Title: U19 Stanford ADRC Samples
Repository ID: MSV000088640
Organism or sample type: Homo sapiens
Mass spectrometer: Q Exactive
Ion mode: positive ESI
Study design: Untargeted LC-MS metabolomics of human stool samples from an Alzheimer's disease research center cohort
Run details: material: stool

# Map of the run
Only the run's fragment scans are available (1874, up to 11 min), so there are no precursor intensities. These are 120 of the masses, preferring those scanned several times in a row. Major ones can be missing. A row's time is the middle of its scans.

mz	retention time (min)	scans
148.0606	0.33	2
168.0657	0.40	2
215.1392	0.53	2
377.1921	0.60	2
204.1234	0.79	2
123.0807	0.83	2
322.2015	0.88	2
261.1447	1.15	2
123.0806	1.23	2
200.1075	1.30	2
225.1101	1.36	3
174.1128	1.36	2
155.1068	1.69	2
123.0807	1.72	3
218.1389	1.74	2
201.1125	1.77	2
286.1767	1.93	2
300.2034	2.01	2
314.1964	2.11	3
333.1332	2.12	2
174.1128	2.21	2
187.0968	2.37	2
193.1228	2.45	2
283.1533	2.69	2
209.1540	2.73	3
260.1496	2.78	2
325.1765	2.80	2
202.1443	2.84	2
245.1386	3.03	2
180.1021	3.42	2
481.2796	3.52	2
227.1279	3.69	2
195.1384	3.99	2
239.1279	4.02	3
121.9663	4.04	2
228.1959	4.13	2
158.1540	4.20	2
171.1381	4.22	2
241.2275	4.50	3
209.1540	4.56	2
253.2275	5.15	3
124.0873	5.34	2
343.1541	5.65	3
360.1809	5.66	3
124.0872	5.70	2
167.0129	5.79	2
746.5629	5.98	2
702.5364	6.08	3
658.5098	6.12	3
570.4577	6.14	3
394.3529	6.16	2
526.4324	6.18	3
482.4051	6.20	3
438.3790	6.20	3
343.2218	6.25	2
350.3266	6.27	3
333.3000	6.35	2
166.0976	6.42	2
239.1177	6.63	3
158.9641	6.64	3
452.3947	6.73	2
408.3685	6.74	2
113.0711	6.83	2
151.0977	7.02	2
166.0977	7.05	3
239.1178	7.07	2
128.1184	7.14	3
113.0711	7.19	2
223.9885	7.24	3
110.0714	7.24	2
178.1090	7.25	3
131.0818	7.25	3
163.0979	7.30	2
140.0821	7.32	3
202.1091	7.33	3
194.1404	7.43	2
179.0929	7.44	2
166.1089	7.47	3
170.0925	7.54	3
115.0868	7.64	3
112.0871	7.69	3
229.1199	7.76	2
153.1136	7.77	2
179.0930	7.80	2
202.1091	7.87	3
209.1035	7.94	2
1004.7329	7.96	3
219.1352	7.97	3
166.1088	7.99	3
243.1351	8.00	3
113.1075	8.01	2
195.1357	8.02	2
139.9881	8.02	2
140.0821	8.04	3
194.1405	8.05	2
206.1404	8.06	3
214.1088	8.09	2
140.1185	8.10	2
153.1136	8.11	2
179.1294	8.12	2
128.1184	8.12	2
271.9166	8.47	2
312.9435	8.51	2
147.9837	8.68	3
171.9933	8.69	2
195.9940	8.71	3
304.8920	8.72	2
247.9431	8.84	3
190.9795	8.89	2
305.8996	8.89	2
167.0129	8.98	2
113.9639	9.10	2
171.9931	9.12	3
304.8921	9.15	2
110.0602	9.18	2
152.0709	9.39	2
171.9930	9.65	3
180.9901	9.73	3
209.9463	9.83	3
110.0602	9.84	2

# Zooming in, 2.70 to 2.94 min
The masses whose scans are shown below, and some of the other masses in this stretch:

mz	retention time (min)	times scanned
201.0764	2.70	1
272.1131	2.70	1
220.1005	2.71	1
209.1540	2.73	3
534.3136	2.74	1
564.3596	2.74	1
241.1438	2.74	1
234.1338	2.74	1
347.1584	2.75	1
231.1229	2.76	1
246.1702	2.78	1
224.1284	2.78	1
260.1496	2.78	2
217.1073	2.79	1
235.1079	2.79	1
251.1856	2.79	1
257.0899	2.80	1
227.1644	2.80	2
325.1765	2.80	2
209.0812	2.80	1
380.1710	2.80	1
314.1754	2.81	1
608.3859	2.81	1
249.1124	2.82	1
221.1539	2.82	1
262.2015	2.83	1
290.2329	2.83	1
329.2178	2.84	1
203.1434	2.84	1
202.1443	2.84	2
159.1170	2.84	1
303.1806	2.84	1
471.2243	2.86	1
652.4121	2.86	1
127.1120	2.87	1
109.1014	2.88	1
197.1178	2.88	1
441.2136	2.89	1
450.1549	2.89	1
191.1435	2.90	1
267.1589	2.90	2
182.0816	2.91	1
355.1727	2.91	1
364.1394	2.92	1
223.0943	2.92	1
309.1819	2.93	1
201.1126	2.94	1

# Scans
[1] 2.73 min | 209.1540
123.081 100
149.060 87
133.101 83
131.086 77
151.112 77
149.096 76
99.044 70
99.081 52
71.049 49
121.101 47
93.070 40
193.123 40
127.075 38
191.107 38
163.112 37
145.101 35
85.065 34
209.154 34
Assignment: Ion C13H21O2+, likely [M+H]+ of C13H20O2; structure open.
Fragment ions: 209.154: C13H21O2+ precursor | 193.123: C12H17O2+ (CH4 lost) | 163.112: C11H15O+ (C2H6O lost) | 151.112: C10H15O+ (C3H6O lost) | 149.096: C10H13O+ (C3H8O lost) | 145.101: C11H13+ | 133.101: C10H13+ (C3H8O2 lost) | 131.086: C10H11+ | 127.075: C7H11O2+ (C6H10 lost) | 123.081: C8H11O+ (C5H10O lost) | 121.101: C9H13+ (C4H8O2 lost) | 99.081: C6H11O+ (C7H10O lost) | 99.044: C5H7O2+ (C8H14 lost) | 93.070: C7H9+ (C6H12O2 lost) | 85.065: C5H9O+ (C8H12O lost) | 71.049: C4H7O+ (C9H14O lost)
Structure candidates for C13H20O2 [M+H]+, most likely first: 0.21 CC(=O)C=CC12OC1(C)CCCC2(C)C | 0.09 3,5,5-trimethyl-4-(3-oxobutyl)cyclohex-2-en-1-one, CC(=O)CCC1C(C)=CC(=O)CC1(C)C | 0.70 something else

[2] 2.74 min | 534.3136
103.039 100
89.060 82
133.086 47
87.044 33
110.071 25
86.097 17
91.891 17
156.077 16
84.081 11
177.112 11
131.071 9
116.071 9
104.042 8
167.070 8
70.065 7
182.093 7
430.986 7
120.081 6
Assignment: Tentative composition C22H48NO13+.
Fragment ions: 177.112: C8H17O4+ | 167.070: C9H11O3+ | 133.086: C6H13O3+ | 131.071: C6H11O3+ | 103.039: C4H7O3+ | 89.060: C4H9O2+ | 87.044: C4H7O2+

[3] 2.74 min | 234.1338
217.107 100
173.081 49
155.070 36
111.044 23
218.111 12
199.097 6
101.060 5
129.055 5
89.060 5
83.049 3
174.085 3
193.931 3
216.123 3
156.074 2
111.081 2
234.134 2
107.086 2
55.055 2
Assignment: Composition C10H20NO5+; not identified further.
Fragment ions: 234.134: C10H20NO5+ precursor | 217.107: C10H17O5+ (NH3 lost) | 199.097: C10H15O4+ (H2O + NH3 lost) | 173.081: C8H13O4+ (C2H7NO lost) | 155.070: C8H11O3+ | 129.055: C6H9O3+ (C4H11NO2 lost) | 111.044: C6H7O2+ | 101.060: C5H9O2+ (C5H11NO3 lost) | 89.060: C4H9O2+ (C6H11NO3 lost)

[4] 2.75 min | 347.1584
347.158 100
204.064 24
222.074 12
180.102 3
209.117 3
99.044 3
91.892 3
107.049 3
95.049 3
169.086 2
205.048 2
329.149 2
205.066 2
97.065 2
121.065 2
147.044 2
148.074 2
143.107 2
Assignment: Tentative composition C16H24N2NaO5+. This ion alone may not settle the call.
Fragment ions: 347.158: C16H24N2NaO5+ precursor | 329.149: C16H22N2NaO4+ (H2O lost) | 222.074: C9H13NNaO4+ (C7H11NO lost) | 209.117: C12H17O3+ (C4H7N2NaO2 lost) | 205.048: C9H10NaO4+ (C7H14N2O lost) | 204.064: C9H11NNaO3+ (C7H13NO2 lost) | 180.102: C10H14NO2+ (C6H10NNaO3 lost) | 169.086: C9H13O3+ (C7H11N2NaO2 lost) | 148.074: C7H11NNaO+ (C9H13NO4 lost) | 147.044: C9H7O2+ | 143.107: C8H15O2+ | 121.065: C8H9O+ | 107.049: C7H7O+ | 99.044: C5H7O2+ | 97.065: C6H9O+ | 95.049: C6H7O+

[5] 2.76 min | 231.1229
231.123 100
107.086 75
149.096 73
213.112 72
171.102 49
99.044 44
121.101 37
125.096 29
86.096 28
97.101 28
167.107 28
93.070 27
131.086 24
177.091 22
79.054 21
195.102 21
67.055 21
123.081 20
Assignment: Neutral losses: H2O to 213.112, 3 H2O to 177.091, C2H4O2 to 171.102, CH2O2 + H2O to 167.107. Small ions: 171.102 C9H15O3+, 125.096 C8H13O+, 123.081 C8H11O+, 121.101 C9H13+, 107.086 C8H11+, 99.044 C5H7O2+, 97.101 C7H13+, 93.070 C7H9+, 86.096 C5H12N+, 79.054 C6H7+, 67.055 C5H7+. Commonly read as 86.096 (leucine or isoleucine immonium), though other structures fit.

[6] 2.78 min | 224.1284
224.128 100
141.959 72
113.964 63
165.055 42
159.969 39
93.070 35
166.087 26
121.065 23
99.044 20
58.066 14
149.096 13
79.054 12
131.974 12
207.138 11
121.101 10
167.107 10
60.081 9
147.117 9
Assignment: Composition C12H18NO3+; not identified further.
Fragment ions: 224.128: C12H18NO3+ precursor | 167.107: C10H15O2+ (C2H3NO lost) | 166.087: C9H12NO2+ (C3H6O lost) | 165.055: C9H9O3+ (C3H9N lost) | 149.096: C10H13O+ (C2H5NO2 lost) | 147.117: C11H15+ (CH3NO3 lost) | 121.101: C9H13+ (C3H5NO3 lost) | 121.065: C8H9O+ (C4H9NO2 lost) | 99.044: C5H7O2+ (C7H11NO lost) | 93.070: C7H9+ (C5H9NO3 lost) | 79.054: C6H7+ (C6H11NO3 lost) | 60.081: C3H10N+ (C9H8O3 lost) | 58.066: C3H8N+ (C9H10O3 lost)

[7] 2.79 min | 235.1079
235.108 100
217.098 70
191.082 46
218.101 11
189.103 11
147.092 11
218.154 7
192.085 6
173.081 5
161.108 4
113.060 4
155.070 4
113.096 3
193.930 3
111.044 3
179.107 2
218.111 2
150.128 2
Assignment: Tentatively 4-(2-hydroxyethyl)-6,7-dimethyl-1H-quinoxaline-2,3-dione, Cc1cc2[nH]c(=O)c(=O)n(CCO)c2cc1C (C12H14N2O3, [M+H]+).
Fragment ions: 235.108: C12H15N2O3+ precursor | 217.098: C12H13N2O2+ (H2O lost) | 191.082: C10H11N2O2+ (C2H4O lost) | 189.103: C11H13N2O+ (CH2O2 lost) | 161.108: C10H13N2+ (C2H2O3 lost) | 155.070: C8H11O3+ (C4H4N2 lost) | 147.092: C9H11N2+ (C3H4O3 lost) | 113.060: C6H9O2+ (C6H6N2O lost)
Structure candidates for C12H14N2O3 [M+H]+, most likely first: 0.54 4-(2-hydroxyethyl)-6,7-dimethyl-1H-quinoxaline-2,3-dione, Cc1cc2[nH]c(=O)c(=O)n(CCO)c2cc1C | 0.46 something else

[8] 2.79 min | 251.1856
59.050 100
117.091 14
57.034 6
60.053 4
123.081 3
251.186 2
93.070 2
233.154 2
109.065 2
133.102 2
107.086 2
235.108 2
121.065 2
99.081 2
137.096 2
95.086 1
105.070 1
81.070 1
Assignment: Ion C12H27O5+, likely [M+H]+ of C12H26O5; structure open. Likely class: Organooxygen compounds.
Fragment ions: 251.186: C12H27O5+ precursor | 117.091: C6H13O2+ (C6H14O3 lost) | 59.050: C3H7O+ (C9H20O4 lost) | 57.034: C3H5O+
Structure candidates for C12H26O5 [M+H]+, most likely first: 0.48 Tetrapropylene glycol, CC(O)COC(C)COC(C)COC(C)CO | 0.05 CC(O)COCC(C)OC(C)COCC(C)O | 0.04 1-[2-[2-(2-hydroxypropoxy)propoxy]propoxy]propan-2-ol, CC(O)COCC(C)OCC(C)OCC(C)O | 0.04 CC(O)COC(C)COCC(C)OCC(C)O | 0.39 something else

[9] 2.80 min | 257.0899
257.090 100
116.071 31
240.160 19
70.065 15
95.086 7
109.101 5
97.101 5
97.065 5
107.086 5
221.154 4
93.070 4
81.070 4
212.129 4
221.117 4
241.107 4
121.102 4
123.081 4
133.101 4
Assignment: Comes out with scan 7, and the two masses fit one molecule, C12H14N2O3, as [M+H]+ there and [M+Na]+ here. That would make the ion C12H14N2NaO3+.
Fragment ions: 257.090: C12H14N2NaO3+ precursor | 133.101: C10H13+ (C2HN2NaO3 lost) | 123.081: C8H11O+ (C4H3N2NaO2 lost) | 121.102: C9H13+ (C3HN2NaO3 lost) | 116.071: C5H10NO2+ (C7H4NNaO lost) | 109.101: C8H13+ (C4HN2NaO3 lost) | 107.086: C8H11+ (C4H3N2NaO3 lost) | 97.065: C6H9O+ (C6H5N2NaO2 lost) | 95.086: C7H11+ (C5H3N2NaO3 lost) | 93.070: C7H9+ (C5H5N2NaO3 lost) | 81.070: C6H9+ (C6H5N2NaO3 lost) | 70.065: C4H8N+ (C8H6NNaO3 lost)

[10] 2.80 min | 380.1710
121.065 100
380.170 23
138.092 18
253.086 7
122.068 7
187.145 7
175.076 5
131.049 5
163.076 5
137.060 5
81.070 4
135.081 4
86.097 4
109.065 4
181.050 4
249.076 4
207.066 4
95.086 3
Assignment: Tentative composition C19H26NO7+.
Fragment ions: 380.170: C19H26NO7+ precursor | 253.086: C16H13O3+ | 175.076: C11H11O2+ | 163.076: C10H11O2+ | 138.092: C8H12NO+ | 137.060: C8H9O2+ | 135.081: C9H11O+ | 131.049: C9H7O+ | 121.065: C8H9O+ | 81.070: C6H9+

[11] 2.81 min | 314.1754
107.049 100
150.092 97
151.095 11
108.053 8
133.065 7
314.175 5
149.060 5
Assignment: Tentative composition C19H24NO3+.
Fragment ions: 314.175: C19H24NO3+ precursor | 150.092: C9H12NO+ (C10H12O2 lost) | 149.060: C9H9O2+ (C10H15NO lost) | 133.065: C9H9O+ (C10H15NO2 lost) | 107.049: C7H7O+

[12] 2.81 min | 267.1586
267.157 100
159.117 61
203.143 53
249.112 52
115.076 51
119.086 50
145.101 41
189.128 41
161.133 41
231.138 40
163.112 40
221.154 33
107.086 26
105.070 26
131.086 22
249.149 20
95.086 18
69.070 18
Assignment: Neutral losses: H2O to 249.149, 2 H2O to 231.138, CH2O2 to 221.154, CH2O2 + H2O to 203.143. Small ions: 163.112 C11H15O+, 161.133 C12H17+, 159.117 C12H15+, 145.101 C11H13+, 131.086 C10H11+, 119.086 C9H11+, 115.076 C6H11O2+, 107.086 C8H11+, 105.070 C8H9+, 95.086 C7H11+, 69.070 C5H9+.

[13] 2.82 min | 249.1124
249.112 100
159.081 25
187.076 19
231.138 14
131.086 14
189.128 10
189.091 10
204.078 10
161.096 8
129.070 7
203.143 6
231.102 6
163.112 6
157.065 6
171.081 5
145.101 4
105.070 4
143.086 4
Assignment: Composition C14H17O4+; not identified further.
Fragment ions: 249.112: C14H17O4+ precursor | 231.102: C14H15O3+ (H2O lost) | 204.078: C12H12O3+• | 189.091: C12H13O2+ (C2H4O2 lost) | 187.076: C12H11O2+ (C2H6O2 lost) | 171.081: C12H11O+ (C2H6O3 lost) | 163.112: C11H15O+ (C3H2O3 lost) | 161.096: C11H13O+ (C3H4O3 lost) | 159.081: C11H11O+ (C3H6O3 lost) | 157.065: C11H9O+ (C3H8O3 lost) | 145.101: C11H13+ (C3H4O4 lost) | 143.086: C11H11+ (C3H6O4 lost) | 131.086: C10H11+ (C4H6O4 lost) | 129.070: C10H9+ (C4H8O4 lost) | 105.070: C8H9+ (C6H8O4 lost)

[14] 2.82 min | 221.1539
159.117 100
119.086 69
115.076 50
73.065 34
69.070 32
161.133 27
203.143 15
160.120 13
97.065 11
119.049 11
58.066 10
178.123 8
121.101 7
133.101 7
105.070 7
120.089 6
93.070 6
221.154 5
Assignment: Composition C14H21O2+; not identified further.
Fragment ions: 221.154: C14H21O2+ precursor | 203.143: C14H19O+ (H2O lost) | 161.133: C12H17+ (C2H4O2 lost) | 159.117: C12H15+ (C2H6O2 lost) | 133.101: C10H13+ (C4H8O2 lost) | 121.101: C9H13+ (C5H8O2 lost) | 119.086: C9H11+ (C5H10O2 lost) | 119.049: C8H7O+ (C6H14O lost) | 115.076: C6H11O2+ (C8H10 lost) | 105.070: C8H9+ (C6H12O2 lost) | 97.065: C6H9O+ (C8H12O lost) | 93.070: C7H9+ (C7H12O2 lost) | 73.065: C4H9O+ (C10H12O lost) | 69.070: C5H9+ (C9H12O2 lost)

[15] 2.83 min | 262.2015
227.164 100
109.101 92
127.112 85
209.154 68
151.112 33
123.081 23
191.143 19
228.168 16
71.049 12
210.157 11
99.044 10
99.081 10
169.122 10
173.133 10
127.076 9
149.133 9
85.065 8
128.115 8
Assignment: Ion C13H28NO4+, likely [M+NH4]+ of C13H24O4; structure open.
Fragment ions: 227.164: C13H23O3+ (H2O + NH3 lost) | 209.154: C13H21O2+ (2 H2O + NH3 lost) | 191.143: C13H19O+ | 173.133: C13H17+ | 169.122: C10H17O2+ | 151.112: C10H15O+ | 149.133: C11H17+ | 127.112: C8H15O+ (C5H13NO3 lost) | 127.076: C7H11O2+ | 123.081: C8H11O+ | 109.101: C8H13+ | 99.081: C6H11O+ (C7H17NO3 lost) | 99.044: C5H7O2+ | 85.065: C5H9O+ (C8H19NO3 lost) | 71.049: C4H7O+ (C9H21NO3 lost)
Structure candidates for C13H24O4 [M+NH4]+, most likely first: 0.11 CC(=O)CCC(O)C1(C)CCC(C(C)(C)O)O1 | 0.89 something else

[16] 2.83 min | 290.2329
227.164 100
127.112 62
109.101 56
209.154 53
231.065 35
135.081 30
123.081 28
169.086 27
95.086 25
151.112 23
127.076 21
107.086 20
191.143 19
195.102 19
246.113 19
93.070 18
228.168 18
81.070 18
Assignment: Tentative composition C15H32NO4+.
Fragment ions: 227.164: C13H23O3+ | 209.154: C13H21O2+ | 191.143: C13H19O+ | 151.112: C10H15O+ | 135.081: C9H11O+ | 127.112: C8H15O+ (C7H17NO3 lost) | 127.076: C7H11O2+ | 123.081: C8H11O+ | 109.101: C8H13+ | 107.086: C8H11+ | 95.086: C7H11+ | 93.070: C7H9+ | 81.070: C6H9+

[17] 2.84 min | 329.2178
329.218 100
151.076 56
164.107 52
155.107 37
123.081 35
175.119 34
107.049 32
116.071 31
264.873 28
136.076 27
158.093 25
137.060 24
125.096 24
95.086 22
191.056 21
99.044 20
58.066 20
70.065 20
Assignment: Tentative composition C15H29N4O4+. A better scan would help confirm this.
Fragment ions: 329.218: C15H29N4O4+ precursor | 175.119: C6H15N4O2+ (C9H14O2 lost) | 164.107: C10H14NO+ (C5H15N3O3 lost) | 158.093: C6H12N3O2+ (C9H17NO2 lost) | 155.107: C9H15O2+ (C6H14N4O2 lost) | 151.076: C9H11O2+ (C6H18N4O2 lost) | 137.060: C8H9O2+ (C7H20N4O2 lost) | 136.076: C8H10NO+ (C7H19N3O3 lost) | 125.096: C8H13O+ | 123.081: C8H11O+ | 116.071: C5H10NO2+ | 107.049: C7H7O+ | 99.044: C5H7O2+ | 95.086: C7H11+ | 70.065: C4H8N+ | 58.066: C3H8N+

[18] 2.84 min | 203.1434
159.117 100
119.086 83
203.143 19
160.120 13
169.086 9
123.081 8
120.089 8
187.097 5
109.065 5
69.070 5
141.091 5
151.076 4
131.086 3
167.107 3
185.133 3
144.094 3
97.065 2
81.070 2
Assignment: Composition C14H19O+; not identified further.
Fragment ions: 203.143: C14H19O+ precursor | 159.117: C12H15+ (C2H4O lost) | 123.081: C8H11O+ (C6H8 lost) | 119.086: C9H11+ (C5H8O lost) | 109.065: C7H9O+ (C7H10 lost) | 69.070: C5H9+ (C9H10O lost)

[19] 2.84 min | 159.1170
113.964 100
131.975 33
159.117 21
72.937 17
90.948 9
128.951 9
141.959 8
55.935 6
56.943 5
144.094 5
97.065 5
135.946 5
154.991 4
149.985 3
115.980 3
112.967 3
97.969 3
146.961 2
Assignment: Composition C12H15+; not identified further. May be an in-source fragment. Some main peaks are unassigned, so the spectrum may be mixed.

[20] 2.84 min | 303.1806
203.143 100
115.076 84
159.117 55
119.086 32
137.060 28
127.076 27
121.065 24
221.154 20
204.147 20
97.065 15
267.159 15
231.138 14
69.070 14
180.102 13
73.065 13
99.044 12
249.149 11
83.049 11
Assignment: Ion C15H27O6+, likely [M+H]+ of C15H26O6; structure open.
Fragment ions: 267.159: C15H23O4+ (2 H2O lost) | 249.149: C15H21O3+ (3 H2O lost) | 231.138: C15H19O2+ | 221.154: C14H21O2+ | 203.143: C14H19O+ | 159.117: C12H15+ | 137.060: C8H9O2+ | 127.076: C7H11O2+ (C8H16O4 lost) | 121.065: C8H9O+ | 119.086: C9H11+ | 115.076: C6H11O2+ (C9H16O4 lost) | 99.044: C5H7O2+ | 97.065: C6H9O+ | 83.049: C5H7O+ | 73.065: C4H9O+ | 69.070: C5H9+

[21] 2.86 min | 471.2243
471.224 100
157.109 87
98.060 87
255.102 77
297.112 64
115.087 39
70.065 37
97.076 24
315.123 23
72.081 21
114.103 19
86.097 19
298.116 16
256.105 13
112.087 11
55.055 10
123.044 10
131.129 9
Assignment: Tentative composition C24H31N4O6+. A better scan would help confirm this.
Fragment ions: 471.224: C24H31N4O6+ precursor | 315.123: C18H19O5+ (C6H12N4O lost) | 297.112: C18H17O4+ (C6H14N4O2 lost) | 255.102: C16H15O3+ | 157.109: C6H13N4O+ | 131.129: C5H15N4+ | 123.044: C7H7O2+ | 115.087: C5H11N2O+ | 114.103: C5H12N3+ | 112.087: C5H10N3+ | 98.060: C5H8NO+ | 97.076: C5H9N2+ | 86.097: C5H12N+ | 72.081: C4H10N+ | 70.065: C4H8N+ | 55.055: C4H7+

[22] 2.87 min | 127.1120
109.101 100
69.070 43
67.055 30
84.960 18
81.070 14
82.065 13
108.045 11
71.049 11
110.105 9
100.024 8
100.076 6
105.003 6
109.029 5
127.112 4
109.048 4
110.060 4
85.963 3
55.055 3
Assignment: Composition C8H15O+; not identified further.
Fragment ions: 127.112: C8H15O+ precursor | 109.101: C8H13+ (H2O lost) | 81.070: C6H9+ (C2H6O lost) | 71.049: C4H7O+ (C4H8 lost) | 69.070: C5H9+ (C3H6O lost) | 67.055: C5H7+ (C3H8O lost)
Structure candidates for C8H14O [M+H]+, most likely first: 0.17 sulcatone, CC(=O)CCC=C(C)C | 0.05 5-Octen-2-one, CCC=CCCC(C)=O | 0.05 5-Methyl-5-hepten-2-one, CC=C(C)CCC(C)=O | 0.73 something else

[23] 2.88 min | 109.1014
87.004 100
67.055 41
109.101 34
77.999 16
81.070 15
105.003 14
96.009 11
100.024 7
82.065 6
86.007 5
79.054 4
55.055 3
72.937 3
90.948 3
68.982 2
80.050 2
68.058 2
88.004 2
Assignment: Composition C8H13+; not identified further. A better scan would help confirm this. Some main peaks are unassigned, so the spectrum may be mixed.

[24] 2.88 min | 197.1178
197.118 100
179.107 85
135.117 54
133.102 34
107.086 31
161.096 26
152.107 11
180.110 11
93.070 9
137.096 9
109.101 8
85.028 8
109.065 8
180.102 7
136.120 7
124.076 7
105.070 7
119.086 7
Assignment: [M+H]+ of C11H16O3. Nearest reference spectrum Loliolide, CC1(C)CC(O)CC2(C)OC(=O)C=C12; the fit is partial, so an isomer is as likely.
Fragment ions: 197.118: C11H17O3+ precursor | 179.107: C11H15O2+ (H2O lost) | 161.096: C11H13O+ (2 H2O lost) | 137.096: C9H13O+ (C2H4O2 lost) | 135.117: C10H15+ (CH2O3 lost) | 133.102: C10H13+ (CH2O2 + H2O lost) | 119.086: C9H11+ (C2H6O3 lost) | 109.101: C8H13+ (C3H4O3 lost) | 109.065: C7H9O+ (C4H8O2 lost) | 107.086: C8H11+ (C3H6O3 lost) | 105.070: C8H9+ (C3H8O3 lost) | 93.070: C7H9+ (C4H8O3 lost)

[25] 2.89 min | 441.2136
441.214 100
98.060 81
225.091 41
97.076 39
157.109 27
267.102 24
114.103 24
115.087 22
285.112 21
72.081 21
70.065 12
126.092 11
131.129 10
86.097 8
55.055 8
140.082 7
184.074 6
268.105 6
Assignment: Ion C23H29N4O5+, likely [M+H]+ of C23H28N4O5; structure open.
Fragment ions: 441.214: C23H29N4O5+ precursor | 285.112: C17H17O4+ (C6H12N4O lost) | 267.102: C17H15O3+ (C6H14N4O2 lost) | 225.091: C15H13O2+ | 157.109: C6H13N4O+ | 140.082: C6H10N3O+ | 131.129: C5H15N4+ | 126.092: C7H12NO+ | 115.087: C5H11N2O+ | 114.103: C5H12N3+ | 98.060: C5H8NO+ | 97.076: C5H9N2+ | 86.097: C5H12N+ | 72.081: C4H10N+ | 70.065: C4H8N+ | 55.055: C4H7+
Structure candidates for C23H28N4O5 [M+H]+, most likely first: 0.13 N=C(N)NCCCCNC(=O)C1c2cc(CCC(=O)O)ccc2OC1c1ccc(O)cc1 (in silico) | 0.03 N=C(N)NCCCCNC(=O)C1C(c2ccc(O)cc2)C(C(=O)O)C1c1ccc(O)cc1 (in silico) | 0.84 something else

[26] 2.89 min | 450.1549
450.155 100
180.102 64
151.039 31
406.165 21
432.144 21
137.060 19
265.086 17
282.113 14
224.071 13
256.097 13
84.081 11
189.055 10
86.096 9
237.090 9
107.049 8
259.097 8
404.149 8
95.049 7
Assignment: Ion C25H24NO7+, likely [M+H]+ of C25H23NO7; structure open.
Fragment ions: 450.155: C25H24NO7+ precursor | 432.144: C25H22NO6+ (H2O lost) | 406.165: C24H24NO5+ (CO2 lost) | 404.149: C24H22NO5+ (CH2O2 lost) | 282.113: C17H16NO3+ (C8H8O4 lost) | 265.086: C17H13O3+ (C8H11NO4 lost) | 259.097: C15H15O4+ (C10H9NO3 lost) | 256.097: C15H14NO3+ (C10H10O4 lost) | 224.071: C14H10NO2+ | 189.055: C11H9O3+ | 180.102: C10H14NO2+ | 151.039: C8H7O3+ | 137.060: C8H9O2+ | 107.049: C7H7O+ | 95.049: C6H7O+ | 86.096: C5H12N+ | 84.081: C5H10N+

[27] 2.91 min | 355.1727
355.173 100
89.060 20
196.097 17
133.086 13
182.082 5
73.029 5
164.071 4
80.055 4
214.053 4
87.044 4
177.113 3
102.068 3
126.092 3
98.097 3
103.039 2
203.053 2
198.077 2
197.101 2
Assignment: Small ions: 133.086 C6H13O3+, 126.092 C7H12NO+, 103.039 C4H7O3+, 98.097 C6H12N+, 89.060 C4H9O2+, 87.044 C4H7O2+, 73.029 C3H5O2+. Commonly read as 133.086 (polyethylene glycol unit), 89.060 (polyethylene glycol unit), though other structures fit.

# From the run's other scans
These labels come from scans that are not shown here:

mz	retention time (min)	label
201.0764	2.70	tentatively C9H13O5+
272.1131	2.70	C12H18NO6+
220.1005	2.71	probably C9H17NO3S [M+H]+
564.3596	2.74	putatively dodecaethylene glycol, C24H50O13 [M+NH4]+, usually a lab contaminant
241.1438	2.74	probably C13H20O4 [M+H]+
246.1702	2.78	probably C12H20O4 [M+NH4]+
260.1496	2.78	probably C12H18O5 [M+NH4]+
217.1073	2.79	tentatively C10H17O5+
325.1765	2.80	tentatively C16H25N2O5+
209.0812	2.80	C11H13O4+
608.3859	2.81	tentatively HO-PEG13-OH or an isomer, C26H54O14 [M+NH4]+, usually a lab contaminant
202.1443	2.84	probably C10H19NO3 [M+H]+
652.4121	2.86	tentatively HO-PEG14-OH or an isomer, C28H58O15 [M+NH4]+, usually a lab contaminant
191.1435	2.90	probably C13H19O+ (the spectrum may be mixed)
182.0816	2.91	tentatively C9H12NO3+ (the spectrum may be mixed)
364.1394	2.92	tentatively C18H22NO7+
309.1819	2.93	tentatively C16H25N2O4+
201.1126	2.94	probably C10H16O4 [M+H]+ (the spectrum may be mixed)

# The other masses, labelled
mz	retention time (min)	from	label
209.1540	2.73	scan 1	probably C13H20O2 [M+H]+
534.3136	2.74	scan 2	tentatively C22H48NO13+
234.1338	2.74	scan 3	C10H20NO5+
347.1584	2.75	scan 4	tentatively C16H24N2NaO5+
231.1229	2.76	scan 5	unknown
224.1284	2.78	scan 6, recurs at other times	C12H18NO3+ (perhaps background, or a peak's tail)
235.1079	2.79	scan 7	tentatively 4-(2-hydroxyethyl)-6,7-dimethyl-1H-quinoxaline-2,3-dione, C12H14N2O3 [M+H]+
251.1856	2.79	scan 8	probably C12H26O5 [M+H]+
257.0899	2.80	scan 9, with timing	probably [M+Na]+ of the molecule that gives 235.1079 (C12H14N2O3)
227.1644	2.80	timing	probably [M+H-H2O]+ of the molecule that gives 262.2015 (C13H24O4)
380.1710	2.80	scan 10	tentatively C19H26NO7+
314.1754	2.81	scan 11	tentatively C19H24NO3+
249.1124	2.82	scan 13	C14H17O4+
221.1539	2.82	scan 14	C14H21O2+
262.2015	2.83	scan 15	probably C13H24O4 [M+NH4]+
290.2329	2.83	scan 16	tentatively C15H32NO4+
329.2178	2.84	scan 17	tentatively C15H29N4O4+
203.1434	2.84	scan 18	C14H19O+
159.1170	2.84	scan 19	probably C12H15+ (the spectrum may be mixed)
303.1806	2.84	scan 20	probably C15H26O6 [M+H]+
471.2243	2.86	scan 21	tentatively C24H31N4O6+
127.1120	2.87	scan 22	C8H15O+
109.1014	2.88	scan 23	probably C8H13+ (the spectrum may be mixed)
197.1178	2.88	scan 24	tentatively Loliolide or an isomer, C11H16O3 [M+H]+
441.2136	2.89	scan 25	probably C23H28N4O5 [M+H]+
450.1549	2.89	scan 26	probably C25H23NO7 [M+H]+
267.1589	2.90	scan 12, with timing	probably [M+H-2H2O]+ of the molecule that gives 303.1806 (C15H26O6)
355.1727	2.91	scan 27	unknown
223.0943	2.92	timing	probably [M+Na]+ of the molecule that gives 201.1126 (C10H16O4)

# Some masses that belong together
- At 2.79 min, 2 masses probably come from one molecule, tentatively 4-(2-hydroxyethyl)-6,7-dimethyl-1H-quinoxaline-2,3-dione (C12H14N2O3): 235.1079 [M+H]+ and 257.0899 [M+Na]+.
- At 2.83 min, 2 masses probably come from one molecule, C13H24O4: 262.2015 [M+NH4]+ and 227.1644 [M+H-H2O]+.
- At 2.84 min, 2 masses probably come from one molecule, C15H26O6: 303.1806 [M+H]+ and 267.1589 [M+H-2H2O]+.
- At 2.94 min, 2 masses probably come from one molecule, C10H16O4: 201.1126 [M+H]+ and 223.0943 [M+Na]+.